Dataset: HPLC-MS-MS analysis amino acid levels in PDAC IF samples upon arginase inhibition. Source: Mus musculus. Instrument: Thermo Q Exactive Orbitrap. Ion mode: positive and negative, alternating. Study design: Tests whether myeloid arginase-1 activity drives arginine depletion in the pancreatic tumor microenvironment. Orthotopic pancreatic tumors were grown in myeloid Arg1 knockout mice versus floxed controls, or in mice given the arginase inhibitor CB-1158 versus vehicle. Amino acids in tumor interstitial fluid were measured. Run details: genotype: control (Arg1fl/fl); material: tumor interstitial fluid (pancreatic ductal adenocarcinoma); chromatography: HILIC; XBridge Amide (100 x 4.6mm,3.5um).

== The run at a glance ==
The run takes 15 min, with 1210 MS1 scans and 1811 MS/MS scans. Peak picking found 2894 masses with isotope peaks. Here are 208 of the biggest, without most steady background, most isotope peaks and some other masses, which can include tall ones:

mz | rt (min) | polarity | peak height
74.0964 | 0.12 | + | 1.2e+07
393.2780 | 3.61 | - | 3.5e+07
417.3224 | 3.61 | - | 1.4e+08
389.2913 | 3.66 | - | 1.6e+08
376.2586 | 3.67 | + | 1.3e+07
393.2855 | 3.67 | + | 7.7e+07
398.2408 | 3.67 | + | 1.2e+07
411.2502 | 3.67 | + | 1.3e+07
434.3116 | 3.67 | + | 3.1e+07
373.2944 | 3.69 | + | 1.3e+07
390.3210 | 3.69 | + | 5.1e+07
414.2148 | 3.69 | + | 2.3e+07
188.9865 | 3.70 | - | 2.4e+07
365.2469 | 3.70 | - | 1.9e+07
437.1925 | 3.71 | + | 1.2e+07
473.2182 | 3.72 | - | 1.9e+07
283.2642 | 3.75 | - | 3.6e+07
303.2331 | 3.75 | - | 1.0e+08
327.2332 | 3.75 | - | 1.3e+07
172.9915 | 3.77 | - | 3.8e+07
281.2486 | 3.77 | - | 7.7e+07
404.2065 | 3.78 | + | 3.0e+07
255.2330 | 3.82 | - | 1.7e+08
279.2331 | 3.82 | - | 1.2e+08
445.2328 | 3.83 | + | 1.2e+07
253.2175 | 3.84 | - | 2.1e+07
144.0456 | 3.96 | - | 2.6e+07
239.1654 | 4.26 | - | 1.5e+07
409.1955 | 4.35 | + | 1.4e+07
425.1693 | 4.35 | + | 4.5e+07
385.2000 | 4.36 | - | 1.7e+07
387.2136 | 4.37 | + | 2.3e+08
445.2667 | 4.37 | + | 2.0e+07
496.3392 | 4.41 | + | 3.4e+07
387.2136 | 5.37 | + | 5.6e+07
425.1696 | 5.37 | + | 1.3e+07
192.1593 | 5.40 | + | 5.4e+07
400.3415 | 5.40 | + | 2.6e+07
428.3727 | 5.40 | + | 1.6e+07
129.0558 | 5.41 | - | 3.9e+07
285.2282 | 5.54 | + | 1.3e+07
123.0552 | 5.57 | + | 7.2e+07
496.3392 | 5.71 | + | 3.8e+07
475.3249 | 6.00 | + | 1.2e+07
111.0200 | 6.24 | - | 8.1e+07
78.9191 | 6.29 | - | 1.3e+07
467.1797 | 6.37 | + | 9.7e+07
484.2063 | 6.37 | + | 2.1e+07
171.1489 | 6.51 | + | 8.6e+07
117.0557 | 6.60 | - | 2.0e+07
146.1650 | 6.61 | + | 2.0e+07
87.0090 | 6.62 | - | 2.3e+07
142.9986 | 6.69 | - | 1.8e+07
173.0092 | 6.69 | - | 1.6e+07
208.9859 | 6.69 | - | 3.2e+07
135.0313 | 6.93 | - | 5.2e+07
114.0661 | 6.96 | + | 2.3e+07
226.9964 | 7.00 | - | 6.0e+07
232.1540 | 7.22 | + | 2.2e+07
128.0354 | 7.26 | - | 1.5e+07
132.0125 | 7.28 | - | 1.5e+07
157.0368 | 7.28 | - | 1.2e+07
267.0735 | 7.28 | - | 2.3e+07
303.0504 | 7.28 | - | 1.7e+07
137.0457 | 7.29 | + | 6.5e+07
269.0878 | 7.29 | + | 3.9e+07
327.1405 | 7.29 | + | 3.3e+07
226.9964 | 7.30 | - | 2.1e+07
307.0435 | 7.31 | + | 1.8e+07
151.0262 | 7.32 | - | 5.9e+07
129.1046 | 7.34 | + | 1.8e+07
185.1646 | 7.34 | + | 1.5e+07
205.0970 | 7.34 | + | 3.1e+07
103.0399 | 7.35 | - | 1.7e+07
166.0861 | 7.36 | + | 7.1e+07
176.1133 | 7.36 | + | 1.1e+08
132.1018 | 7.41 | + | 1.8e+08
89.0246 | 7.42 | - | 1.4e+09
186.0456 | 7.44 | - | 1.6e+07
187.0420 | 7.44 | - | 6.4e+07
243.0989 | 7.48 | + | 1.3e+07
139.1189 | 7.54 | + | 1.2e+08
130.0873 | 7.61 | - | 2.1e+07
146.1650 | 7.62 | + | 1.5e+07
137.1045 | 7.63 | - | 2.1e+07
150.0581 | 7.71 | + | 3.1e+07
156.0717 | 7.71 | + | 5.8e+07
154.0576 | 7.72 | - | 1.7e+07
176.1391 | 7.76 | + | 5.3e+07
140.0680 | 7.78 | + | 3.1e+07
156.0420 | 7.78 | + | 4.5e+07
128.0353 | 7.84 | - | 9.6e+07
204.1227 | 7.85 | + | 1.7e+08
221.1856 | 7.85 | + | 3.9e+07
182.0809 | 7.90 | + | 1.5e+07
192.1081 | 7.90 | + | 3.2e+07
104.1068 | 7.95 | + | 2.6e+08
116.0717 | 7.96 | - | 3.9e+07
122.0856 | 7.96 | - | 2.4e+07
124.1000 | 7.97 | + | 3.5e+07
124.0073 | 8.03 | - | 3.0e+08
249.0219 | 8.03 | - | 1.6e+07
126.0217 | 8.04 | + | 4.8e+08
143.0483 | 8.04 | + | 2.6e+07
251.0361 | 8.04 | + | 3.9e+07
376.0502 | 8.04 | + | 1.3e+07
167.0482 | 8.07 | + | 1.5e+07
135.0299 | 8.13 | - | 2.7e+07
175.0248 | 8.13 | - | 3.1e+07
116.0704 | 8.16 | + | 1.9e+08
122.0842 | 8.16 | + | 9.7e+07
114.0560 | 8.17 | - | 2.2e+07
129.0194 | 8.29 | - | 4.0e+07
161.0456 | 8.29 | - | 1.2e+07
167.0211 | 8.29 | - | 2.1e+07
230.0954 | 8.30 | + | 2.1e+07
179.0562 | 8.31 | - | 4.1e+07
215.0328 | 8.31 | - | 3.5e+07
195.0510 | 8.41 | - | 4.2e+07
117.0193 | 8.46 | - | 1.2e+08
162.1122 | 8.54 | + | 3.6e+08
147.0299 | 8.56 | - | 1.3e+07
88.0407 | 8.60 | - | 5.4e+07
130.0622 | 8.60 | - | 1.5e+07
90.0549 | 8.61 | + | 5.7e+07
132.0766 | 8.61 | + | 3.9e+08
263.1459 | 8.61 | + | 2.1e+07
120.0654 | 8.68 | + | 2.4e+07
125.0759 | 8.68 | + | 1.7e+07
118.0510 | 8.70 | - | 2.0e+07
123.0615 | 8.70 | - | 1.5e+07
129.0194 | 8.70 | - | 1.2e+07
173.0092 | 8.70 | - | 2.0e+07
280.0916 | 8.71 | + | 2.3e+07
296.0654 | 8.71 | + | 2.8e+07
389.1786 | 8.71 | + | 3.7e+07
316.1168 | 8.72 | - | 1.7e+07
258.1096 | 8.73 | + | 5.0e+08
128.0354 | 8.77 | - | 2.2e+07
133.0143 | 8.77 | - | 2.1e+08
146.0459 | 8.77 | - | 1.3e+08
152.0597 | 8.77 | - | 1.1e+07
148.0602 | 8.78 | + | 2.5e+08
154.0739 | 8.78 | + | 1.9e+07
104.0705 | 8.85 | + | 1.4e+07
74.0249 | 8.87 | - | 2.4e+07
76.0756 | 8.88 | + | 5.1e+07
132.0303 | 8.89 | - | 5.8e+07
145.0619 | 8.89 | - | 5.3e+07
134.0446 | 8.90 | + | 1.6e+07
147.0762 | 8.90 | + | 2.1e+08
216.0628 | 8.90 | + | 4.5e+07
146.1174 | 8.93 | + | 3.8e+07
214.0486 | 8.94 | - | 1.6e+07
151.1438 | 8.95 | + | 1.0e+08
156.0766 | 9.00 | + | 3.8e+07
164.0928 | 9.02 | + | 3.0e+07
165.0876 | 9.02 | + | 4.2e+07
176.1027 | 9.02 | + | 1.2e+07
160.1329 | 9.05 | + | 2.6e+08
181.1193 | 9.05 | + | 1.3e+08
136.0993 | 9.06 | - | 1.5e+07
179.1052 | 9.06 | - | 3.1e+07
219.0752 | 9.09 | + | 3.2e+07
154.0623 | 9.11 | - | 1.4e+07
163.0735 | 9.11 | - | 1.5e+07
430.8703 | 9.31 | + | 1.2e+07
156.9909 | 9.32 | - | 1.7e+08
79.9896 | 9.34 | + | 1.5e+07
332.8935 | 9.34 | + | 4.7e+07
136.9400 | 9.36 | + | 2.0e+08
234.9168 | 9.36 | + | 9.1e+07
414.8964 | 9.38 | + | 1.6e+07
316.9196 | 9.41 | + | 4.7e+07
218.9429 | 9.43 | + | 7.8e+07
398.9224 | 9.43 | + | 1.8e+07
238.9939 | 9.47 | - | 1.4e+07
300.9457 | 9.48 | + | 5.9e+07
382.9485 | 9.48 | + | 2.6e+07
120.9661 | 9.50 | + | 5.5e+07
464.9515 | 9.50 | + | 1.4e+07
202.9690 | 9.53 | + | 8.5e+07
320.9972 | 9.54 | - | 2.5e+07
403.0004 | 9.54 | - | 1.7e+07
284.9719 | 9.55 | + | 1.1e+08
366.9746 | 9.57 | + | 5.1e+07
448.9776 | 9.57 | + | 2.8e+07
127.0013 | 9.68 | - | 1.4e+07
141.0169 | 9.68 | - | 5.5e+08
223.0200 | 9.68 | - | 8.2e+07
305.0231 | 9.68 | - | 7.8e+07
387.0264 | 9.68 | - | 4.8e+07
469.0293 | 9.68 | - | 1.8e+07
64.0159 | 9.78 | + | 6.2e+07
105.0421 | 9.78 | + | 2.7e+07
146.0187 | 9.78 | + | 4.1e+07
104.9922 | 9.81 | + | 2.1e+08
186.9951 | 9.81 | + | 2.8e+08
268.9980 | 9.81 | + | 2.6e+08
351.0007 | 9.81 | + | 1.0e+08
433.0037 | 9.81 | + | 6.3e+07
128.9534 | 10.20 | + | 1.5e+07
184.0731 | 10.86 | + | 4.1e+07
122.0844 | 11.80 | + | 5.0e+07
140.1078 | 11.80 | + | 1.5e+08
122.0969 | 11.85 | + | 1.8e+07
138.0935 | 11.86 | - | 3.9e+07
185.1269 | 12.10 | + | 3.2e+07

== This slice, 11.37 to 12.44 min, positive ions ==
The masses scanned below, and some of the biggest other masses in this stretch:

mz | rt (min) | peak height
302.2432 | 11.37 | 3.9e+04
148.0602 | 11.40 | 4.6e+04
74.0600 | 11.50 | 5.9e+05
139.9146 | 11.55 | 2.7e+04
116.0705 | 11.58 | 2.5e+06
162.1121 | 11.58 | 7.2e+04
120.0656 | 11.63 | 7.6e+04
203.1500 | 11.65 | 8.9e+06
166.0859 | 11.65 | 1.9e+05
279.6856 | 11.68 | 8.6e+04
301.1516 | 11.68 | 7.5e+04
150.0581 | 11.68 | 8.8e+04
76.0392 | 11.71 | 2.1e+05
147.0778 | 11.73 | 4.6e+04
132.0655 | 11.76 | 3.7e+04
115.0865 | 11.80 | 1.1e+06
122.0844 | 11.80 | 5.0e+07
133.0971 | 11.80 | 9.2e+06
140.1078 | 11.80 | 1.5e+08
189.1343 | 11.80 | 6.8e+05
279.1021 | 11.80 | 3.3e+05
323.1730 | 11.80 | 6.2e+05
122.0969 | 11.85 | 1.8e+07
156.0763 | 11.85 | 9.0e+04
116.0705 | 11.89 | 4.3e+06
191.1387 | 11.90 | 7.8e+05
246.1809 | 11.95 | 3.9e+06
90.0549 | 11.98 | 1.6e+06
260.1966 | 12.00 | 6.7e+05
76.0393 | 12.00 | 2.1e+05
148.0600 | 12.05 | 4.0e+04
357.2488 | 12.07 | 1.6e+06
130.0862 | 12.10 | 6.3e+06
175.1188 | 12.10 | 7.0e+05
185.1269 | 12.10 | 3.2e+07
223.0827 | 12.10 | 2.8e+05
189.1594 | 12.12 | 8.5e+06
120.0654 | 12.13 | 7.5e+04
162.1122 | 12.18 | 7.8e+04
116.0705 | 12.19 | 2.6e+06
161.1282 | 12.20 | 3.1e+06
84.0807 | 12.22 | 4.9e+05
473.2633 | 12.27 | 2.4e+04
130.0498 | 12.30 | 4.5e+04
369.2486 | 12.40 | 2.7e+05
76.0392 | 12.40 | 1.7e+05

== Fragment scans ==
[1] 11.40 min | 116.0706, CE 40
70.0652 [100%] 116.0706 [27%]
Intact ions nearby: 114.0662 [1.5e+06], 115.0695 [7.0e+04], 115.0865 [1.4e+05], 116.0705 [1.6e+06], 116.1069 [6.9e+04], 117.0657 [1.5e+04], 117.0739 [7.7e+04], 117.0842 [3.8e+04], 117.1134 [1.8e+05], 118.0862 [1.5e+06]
Proline, O=C(O)C1CCCN1; C5H9NO2, [M+H]+. No standard was run. Confidence 0.90. Likely class: Carboxylic acids and derivatives. A better scan would help confirm this.
Possible structures for C5H9NO2 [M+H]+ (probability): Proline, O=C(O)C1CCCN1: 0.90 | none of these: 0.10
Peaks: m/z 70.0652 C4H8N+ pyrrolinium (proline/pyrrolidine immonium) | m/z 116.0706 precursor

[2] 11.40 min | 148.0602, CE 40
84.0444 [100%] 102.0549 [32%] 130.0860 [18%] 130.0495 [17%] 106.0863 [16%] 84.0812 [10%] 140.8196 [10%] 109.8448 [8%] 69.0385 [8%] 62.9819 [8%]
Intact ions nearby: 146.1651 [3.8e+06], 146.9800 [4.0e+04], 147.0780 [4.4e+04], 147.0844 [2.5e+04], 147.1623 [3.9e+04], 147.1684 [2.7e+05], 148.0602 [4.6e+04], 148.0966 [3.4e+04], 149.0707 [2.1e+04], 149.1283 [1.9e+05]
[M+H]+ of C5H9NO4, probably glutamic acid, NC(CCC(=O)O)C(=O)O. Confidence 0.78. Likely class: Carboxylic acids and derivatives. The spectrum may be mixed.
Possible structures for C5H9NO4 [M+H]+ (probability): glutamic acid, NC(CCC(=O)O)C(=O)O: 0.78 | none of these: 0.22
Peaks: m/z 84.0444 C4H6NO+ (loss of CH2O2 + H2O) | m/z 102.0549 C4H8NO2+ (loss of CH2O2) | m/z 130.0495 C5H8NO3+ (loss of H2O)

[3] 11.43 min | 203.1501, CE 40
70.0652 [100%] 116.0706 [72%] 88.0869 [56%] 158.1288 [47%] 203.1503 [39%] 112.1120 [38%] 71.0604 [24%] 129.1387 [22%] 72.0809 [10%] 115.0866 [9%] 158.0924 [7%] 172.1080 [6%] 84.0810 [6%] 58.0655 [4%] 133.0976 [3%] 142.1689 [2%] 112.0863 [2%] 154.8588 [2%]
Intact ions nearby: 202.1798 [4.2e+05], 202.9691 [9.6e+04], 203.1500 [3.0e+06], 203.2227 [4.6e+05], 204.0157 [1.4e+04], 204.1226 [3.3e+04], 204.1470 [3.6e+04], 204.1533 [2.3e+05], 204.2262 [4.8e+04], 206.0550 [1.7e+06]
Tentatively Symmetric dimethylarginine, CN=C(NC)NCCCC(N)C(=O)O (C8H18N4O2, [M+H]+). Confidence 0.52. Likely class: Carboxylic acids and derivatives.
Possible structures for C8H18N4O2 [M+H]+ (probability): Symmetric dimethylarginine, CN=C(NC)NCCCC(N)C(=O)O: 0.52 | N,N-dimethylarginine, [H]N=C(NCCCC(N)C(=O)O)N(C)C: 0.12 | none of these: 0.36
Peaks: m/z 58.0655 C3H8N+ | m/z 70.0652 C4H8N+ | m/z 71.0604 C3H7N2+ | m/z 72.0809 C4H10N+ | m/z 84.0810 C5H10N+ | m/z 88.0869 C3H10N3+ | m/z 112.1120 C7H14N+ (loss of CH5N3O2) | m/z 115.0866 C5H11N2O+ (loss of C3H8N2O) | m/z 116.0706 C5H10NO2+ (loss of C3H9N3) | m/z 129.1387 C7H17N2+ (loss of CH2N2O2) | m/z 158.0924 C6H12N3O2+ (loss of C2H7N) | m/z 158.1288 C7H16N3O+ (loss of CH3NO) | m/z 172.1080 C7H14N3O2+ (loss of CH5N) | m/z 203.1503 precursor

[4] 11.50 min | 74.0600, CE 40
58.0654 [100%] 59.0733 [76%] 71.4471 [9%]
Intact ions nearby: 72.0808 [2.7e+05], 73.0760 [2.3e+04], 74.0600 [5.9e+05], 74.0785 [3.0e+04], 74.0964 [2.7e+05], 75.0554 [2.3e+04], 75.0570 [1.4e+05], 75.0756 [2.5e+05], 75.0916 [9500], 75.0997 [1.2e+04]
The ion is C3H8NO+.

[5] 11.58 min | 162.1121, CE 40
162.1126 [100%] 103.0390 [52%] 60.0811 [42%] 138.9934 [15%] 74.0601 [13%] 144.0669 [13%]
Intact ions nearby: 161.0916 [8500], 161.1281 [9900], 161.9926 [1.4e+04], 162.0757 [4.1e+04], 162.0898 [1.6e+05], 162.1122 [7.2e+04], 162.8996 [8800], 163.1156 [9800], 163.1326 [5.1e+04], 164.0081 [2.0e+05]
The ion is C7H16NO3+. Confidence 0.97.
Peaks: m/z 60.0811 C3H10N+ | m/z 74.0601 C3H8NO+ (loss of C4H8O2) | m/z 103.0390 C4H7O3+ (loss of C3H9N) | m/z 162.1126 precursor

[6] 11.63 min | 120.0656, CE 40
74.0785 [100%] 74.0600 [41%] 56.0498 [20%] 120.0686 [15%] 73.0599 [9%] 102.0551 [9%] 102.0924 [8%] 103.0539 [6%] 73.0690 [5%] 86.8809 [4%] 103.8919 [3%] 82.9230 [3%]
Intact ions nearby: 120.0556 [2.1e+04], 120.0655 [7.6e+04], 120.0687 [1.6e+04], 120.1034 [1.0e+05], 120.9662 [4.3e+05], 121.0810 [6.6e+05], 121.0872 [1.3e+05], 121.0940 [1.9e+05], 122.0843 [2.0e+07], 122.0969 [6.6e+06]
The ion is C4H10NO3+. The spectrum may be mixed.

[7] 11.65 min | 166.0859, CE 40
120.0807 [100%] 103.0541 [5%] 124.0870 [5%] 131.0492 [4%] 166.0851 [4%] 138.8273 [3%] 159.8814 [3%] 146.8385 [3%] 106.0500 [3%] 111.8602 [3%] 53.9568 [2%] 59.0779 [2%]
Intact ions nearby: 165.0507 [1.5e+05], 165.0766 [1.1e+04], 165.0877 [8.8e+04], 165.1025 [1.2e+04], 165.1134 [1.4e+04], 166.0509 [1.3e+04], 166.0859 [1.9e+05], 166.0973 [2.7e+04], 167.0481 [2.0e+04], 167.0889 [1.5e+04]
Phenylalanine, NC(Cc1ccccc1)C(=O)O; C9H11NO2, [M+H]+. No standard was run. Confidence 0.92.
Possible structures for C9H11NO2 [M+H]+ (probability): Phenylalanine, NC(Cc1ccccc1)C(=O)O: 0.92 | none of these: 0.08
Peaks: m/z 103.0541 C8H7+ (loss of CH5NO2) | m/z 120.0807 C8H10N+ phenylalanine immonium | m/z 131.0492 C9H7O+ (loss of H2O + NH3) | m/z 166.0851 precursor

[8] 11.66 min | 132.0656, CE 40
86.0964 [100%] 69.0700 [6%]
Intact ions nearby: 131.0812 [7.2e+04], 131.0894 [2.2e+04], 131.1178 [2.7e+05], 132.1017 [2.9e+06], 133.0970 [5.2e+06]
The ion is C5H10NO3+. A better scan would help confirm this. Much of the strong signal is not assigned to this ion. The spectrum may be mixed.

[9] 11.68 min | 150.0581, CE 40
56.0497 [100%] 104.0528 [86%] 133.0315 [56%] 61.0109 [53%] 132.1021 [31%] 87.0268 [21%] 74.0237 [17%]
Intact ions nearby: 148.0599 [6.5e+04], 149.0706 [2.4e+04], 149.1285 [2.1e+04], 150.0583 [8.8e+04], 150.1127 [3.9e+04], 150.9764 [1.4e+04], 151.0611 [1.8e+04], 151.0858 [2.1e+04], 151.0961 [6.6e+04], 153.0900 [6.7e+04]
[M+H]+ of Methionine (C5H11NO2S); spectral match. CSCCC(N)C(=O)O. Class: Organic acids and derivatives / Carboxylic acids and derivatives.
Peaks: m/z 56.0497 C3H6N+ (loss of C2H6O2S) | m/z 61.0109 C2H5S+ (loss of C3H7NO2) | m/z 74.0237 C2H4NO2+ (loss of C3H8S) | m/z 87.0268 C4H7S+ (loss of CH5NO2) | m/z 104.0528 C4H10NS+ (loss of CH2O2) | m/z 133.0315 C5H9O2S+ (loss of NH3)

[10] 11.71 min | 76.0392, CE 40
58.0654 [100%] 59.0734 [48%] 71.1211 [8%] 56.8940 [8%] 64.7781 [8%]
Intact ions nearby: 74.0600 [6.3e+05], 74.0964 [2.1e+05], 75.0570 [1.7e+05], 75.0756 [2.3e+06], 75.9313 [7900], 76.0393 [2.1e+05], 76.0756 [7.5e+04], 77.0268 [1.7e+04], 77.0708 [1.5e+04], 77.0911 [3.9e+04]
The ion is C2H6NO2+. Much of the strong signal is not assigned to this ion.

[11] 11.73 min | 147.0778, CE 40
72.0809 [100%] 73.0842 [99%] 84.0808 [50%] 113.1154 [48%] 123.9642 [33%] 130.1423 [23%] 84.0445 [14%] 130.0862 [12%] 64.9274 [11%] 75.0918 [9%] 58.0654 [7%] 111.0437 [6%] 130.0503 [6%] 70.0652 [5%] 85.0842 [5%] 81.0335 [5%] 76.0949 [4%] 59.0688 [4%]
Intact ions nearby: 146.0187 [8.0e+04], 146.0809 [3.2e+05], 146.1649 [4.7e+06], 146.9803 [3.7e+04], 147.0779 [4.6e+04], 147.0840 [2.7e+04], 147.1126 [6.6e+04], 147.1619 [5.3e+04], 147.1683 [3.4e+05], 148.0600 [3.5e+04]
Fragments with one fitting formula: 130.0503 C5H8NO3+, 84.0808 C5H10N+, 84.0445 C4H6NO+, 75.0918 C3H11N2+, 72.0809 C4H10N+, 70.0652 C4H8N+, 58.0654 C3H8N+. The spectrum may be mixed.

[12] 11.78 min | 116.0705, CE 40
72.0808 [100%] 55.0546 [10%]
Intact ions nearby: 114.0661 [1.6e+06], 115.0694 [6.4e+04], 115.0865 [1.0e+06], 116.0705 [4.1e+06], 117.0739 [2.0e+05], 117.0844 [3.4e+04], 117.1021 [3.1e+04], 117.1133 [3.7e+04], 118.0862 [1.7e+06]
The ion is C5H10NO2+. Confidence 1.00.
Peaks: m/z 55.0546 C4H7+ (loss of CH3NO2) | m/z 72.0808 C4H10N+ (loss of CO2)

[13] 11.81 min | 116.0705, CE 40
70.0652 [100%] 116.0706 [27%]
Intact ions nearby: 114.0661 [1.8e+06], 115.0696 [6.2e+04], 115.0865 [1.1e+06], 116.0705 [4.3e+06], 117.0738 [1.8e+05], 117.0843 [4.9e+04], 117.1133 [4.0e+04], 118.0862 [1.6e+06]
[M+H]+ of C5H9NO2, probably Proline, O=C(O)C1CCCN1. Confidence 0.77. Likely class: Carboxylic acids and derivatives.
Possible structures for C5H9NO2 [M+H]+ (probability): Proline, O=C(O)C1CCCN1: 0.77 | none of these: 0.23
Peaks: m/z 70.0652 C4H8N+ pyrrolinium (proline/pyrrolidine immonium) | m/z 116.0706 precursor

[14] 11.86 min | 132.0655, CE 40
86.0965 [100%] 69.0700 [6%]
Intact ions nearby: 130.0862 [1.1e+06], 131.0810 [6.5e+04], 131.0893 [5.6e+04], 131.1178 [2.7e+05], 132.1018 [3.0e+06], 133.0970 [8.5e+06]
The ion is C5H10NO3+. A better scan would help confirm this. Much of the strong signal is not assigned to this ion. The spectrum may be mixed.

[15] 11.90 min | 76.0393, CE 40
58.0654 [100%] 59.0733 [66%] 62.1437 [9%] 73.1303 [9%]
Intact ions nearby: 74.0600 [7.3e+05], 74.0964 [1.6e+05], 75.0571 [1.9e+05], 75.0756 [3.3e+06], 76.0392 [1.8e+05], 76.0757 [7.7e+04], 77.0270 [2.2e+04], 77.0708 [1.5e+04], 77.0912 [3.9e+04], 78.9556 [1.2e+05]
The ion is C2H6NO2+. Much of the strong signal is not assigned to this ion.

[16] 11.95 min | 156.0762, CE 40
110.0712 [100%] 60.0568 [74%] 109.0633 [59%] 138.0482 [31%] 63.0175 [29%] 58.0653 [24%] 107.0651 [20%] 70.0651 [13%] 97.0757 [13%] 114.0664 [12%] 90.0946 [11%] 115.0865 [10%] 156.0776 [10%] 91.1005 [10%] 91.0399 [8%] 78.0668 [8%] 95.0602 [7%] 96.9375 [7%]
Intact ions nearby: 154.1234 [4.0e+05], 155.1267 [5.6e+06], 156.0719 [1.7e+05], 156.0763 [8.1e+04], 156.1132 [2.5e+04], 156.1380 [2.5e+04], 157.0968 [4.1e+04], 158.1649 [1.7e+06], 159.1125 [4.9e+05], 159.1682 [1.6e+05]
[M+H]+ of C6H9N3O2, probably histidine, NC(Cc1c[nH]cn1)C(=O)O. Confidence 0.82. Likely class: Carboxylic acids and derivatives. The spectrum may be mixed.
Possible structures for C6H9N3O2 [M+H]+ (probability): histidine, NC(Cc1c[nH]cn1)C(=O)O: 0.82 | none of these: 0.18
Peaks: m/z 58.0653 C3H8N+ (loss of C3H2N2O2) | m/z 70.0651 C4H8N+ (loss of C2H2N2O2) | m/z 95.0602 C5H7N2+ (loss of CH3NO2) | m/z 97.0757 C5H9N2+ (loss of CHNO2) | m/z 109.0633 C5H7N3+• | m/z 110.0712 C5H8N3+ histidine immonium | m/z 114.0664 C4H8N3O+ (loss of C2H2O) | m/z 156.0776 precursor

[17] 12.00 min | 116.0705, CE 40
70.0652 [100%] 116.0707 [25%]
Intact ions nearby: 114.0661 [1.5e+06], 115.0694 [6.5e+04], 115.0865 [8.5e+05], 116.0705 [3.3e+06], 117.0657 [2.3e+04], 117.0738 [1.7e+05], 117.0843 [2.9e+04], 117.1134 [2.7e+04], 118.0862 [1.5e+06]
Ion C5H10NO2+, likely [M+H]+ of C5H9NO2; structure open. Confidence 0.73. Likely class: Carboxylic acids and derivatives. A better scan would help confirm this.
Possible structures for C5H9NO2 [M+H]+ (probability): Proline, O=C(O)C1CCCN1: 0.32 | Allylglycine, C=CCC(N)C(=O)O: 0.03 | none of these: 0.65
Peaks: m/z 70.0652 C4H8N+ (loss of CH2O2) | m/z 116.0707 precursor

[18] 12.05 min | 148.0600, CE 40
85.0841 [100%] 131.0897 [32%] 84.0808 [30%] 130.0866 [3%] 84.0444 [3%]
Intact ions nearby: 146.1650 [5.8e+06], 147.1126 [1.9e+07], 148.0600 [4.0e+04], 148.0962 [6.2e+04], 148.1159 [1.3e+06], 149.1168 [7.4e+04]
The ion is C5H10NO4+. Much of the strong signal is not assigned to this ion. The spectrum may be mixed.

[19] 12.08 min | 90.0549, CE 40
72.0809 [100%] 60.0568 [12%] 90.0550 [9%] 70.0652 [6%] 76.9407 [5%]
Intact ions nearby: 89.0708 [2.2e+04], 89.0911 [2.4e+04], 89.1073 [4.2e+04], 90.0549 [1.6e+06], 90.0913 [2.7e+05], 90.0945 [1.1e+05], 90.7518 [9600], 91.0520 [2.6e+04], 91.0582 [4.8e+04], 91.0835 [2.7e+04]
The ion is C3H8NO2+.

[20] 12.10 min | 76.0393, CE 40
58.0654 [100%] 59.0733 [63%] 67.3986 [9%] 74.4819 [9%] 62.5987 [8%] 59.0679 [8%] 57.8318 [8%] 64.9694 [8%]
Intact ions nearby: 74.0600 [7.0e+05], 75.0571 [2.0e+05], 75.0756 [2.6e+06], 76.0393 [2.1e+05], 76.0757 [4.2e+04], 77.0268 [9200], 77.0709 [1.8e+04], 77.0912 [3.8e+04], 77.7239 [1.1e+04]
The ion is C2H6NO2+. Much of the strong signal is not assigned to this ion.

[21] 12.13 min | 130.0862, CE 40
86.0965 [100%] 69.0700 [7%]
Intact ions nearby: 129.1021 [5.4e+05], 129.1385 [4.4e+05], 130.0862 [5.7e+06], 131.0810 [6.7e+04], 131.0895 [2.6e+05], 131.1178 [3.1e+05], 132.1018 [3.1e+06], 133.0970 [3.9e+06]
The ion is C6H12NO2+. Confidence 1.00.
Peaks: m/z 69.0700 C5H9+ (loss of CH3NO2) | m/z 86.0965 C5H12N+ (loss of CO2)

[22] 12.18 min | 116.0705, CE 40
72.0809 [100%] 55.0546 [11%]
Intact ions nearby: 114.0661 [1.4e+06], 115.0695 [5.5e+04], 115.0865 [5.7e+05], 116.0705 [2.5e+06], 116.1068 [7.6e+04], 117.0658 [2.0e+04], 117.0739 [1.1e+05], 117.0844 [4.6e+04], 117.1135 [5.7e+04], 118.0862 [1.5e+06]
The ion is C5H10NO2+. May be an in-source fragment. Confidence 1.00.
Peaks: m/z 55.0546 C4H7+ (loss of CH3NO2) | m/z 72.0809 C4H10N+ (loss of CO2)

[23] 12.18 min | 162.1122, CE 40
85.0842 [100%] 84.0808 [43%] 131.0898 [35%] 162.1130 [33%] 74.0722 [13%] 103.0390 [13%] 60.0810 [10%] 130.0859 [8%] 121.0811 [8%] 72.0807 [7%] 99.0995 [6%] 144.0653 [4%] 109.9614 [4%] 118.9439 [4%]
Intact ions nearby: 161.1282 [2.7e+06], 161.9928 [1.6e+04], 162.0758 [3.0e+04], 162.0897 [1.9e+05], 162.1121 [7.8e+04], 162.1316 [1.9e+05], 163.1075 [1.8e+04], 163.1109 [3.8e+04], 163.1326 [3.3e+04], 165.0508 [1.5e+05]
Ion formula probably C7H16NO3+. Much of the strong signal is not assigned to this ion. The spectrum may be mixed.

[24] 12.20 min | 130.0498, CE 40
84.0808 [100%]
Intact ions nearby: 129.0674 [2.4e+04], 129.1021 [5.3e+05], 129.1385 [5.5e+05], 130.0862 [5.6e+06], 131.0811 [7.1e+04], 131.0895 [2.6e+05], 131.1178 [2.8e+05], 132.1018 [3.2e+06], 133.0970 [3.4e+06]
Ion formula probably C5H8NO3+. Much of the strong signal is not assigned to this ion. The spectrum may be mixed.

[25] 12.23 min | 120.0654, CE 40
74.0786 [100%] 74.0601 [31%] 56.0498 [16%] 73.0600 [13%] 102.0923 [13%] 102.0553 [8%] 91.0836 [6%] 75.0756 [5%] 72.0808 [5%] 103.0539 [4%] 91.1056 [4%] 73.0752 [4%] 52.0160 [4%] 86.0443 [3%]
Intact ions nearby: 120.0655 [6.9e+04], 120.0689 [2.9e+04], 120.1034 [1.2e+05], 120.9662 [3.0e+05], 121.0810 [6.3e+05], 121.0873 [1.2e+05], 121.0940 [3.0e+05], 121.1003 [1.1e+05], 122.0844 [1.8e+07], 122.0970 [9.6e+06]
The ion is C4H10NO3+. The spectrum may be mixed.

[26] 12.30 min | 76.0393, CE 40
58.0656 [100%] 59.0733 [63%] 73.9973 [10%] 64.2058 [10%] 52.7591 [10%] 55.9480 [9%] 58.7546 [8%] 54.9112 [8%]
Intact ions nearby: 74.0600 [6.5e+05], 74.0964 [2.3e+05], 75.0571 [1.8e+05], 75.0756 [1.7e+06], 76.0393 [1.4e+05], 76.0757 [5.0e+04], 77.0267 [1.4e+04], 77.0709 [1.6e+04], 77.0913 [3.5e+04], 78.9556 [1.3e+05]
The ion is C2H6NO2+. Much of the strong signal is not assigned to this ion.

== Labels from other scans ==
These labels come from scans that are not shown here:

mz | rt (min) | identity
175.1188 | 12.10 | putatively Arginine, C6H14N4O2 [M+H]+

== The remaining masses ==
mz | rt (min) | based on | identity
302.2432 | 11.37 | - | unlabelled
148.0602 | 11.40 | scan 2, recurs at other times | likely glutamic acid, C5H9NO4 [M+H]+ (the spectrum may be mixed) (perhaps background, or a peak's tail)
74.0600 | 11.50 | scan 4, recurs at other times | probably C3H8NO+ (perhaps background, or a peak's tail)
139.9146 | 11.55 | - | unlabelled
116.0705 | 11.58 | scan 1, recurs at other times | likely Proline, C5H9NO2 [M+H]+ (perhaps background, or a peak's tail)
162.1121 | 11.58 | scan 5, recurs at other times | C7H16NO3+ (perhaps background, or a peak's tail)
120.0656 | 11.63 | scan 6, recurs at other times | probably C4H10NO3+ (the spectrum may be mixed) (perhaps background, or a peak's tail)
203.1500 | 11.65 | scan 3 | tentatively Symmetric dimethylarginine, C8H18N4O2 [M+H]+
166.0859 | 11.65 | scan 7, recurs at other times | Phenylalanine, C9H11NO2 [M+H]+ (perhaps background, or a peak's tail)
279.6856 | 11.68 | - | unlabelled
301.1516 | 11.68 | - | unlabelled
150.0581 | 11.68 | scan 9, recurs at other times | putatively Methionine, C5H11NO2S [M+H]+ (perhaps background, or a peak's tail)
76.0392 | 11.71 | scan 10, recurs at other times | probably C2H6NO2+ (the spectrum may be mixed) (perhaps background, or a peak's tail)
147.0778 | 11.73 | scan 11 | unlabelled
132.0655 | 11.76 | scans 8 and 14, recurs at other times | probably C5H10NO3+ (the spectrum may be mixed) (perhaps background, or a peak's tail)
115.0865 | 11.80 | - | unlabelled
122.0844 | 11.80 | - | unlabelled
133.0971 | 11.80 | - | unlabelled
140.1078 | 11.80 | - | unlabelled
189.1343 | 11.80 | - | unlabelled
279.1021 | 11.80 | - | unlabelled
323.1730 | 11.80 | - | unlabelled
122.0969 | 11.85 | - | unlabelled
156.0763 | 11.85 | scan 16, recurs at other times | likely histidine, C6H9N3O2 [M+H]+ (the spectrum may be mixed) (perhaps background, or a peak's tail)
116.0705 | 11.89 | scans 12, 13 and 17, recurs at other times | likely Proline, C5H9NO2 [M+H]+ (perhaps background, or a peak's tail)
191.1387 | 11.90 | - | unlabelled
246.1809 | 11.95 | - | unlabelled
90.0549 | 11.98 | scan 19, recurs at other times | probably C3H8NO2+ (perhaps background, or a peak's tail)
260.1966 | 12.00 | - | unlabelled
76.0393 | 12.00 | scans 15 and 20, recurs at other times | probably C2H6NO2+ (the spectrum may be mixed) (perhaps background, or a peak's tail)
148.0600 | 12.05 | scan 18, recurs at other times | probably C5H10NO4+ (the spectrum may be mixed) (perhaps background, or a peak's tail)
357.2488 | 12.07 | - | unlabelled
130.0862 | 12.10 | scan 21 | C6H12NO2+
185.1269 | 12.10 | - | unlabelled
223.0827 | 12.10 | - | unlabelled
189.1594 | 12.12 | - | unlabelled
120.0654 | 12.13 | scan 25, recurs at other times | probably C4H10NO3+ (the spectrum may be mixed) (perhaps background, or a peak's tail)
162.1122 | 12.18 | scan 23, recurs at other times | tentatively C7H16NO3+ (the spectrum may be mixed) (perhaps background, or a peak's tail)
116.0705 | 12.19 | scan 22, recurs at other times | C5H10NO2+ (perhaps background, or a peak's tail)
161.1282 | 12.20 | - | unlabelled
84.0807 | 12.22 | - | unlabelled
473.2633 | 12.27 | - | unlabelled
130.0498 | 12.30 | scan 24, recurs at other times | tentatively C5H8NO3+ (the spectrum may be mixed) (perhaps background, or a peak's tail)
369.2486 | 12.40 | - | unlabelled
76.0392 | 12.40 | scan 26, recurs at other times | probably C2H6NO2+ (the spectrum may be mixed) (perhaps background, or a peak's tail)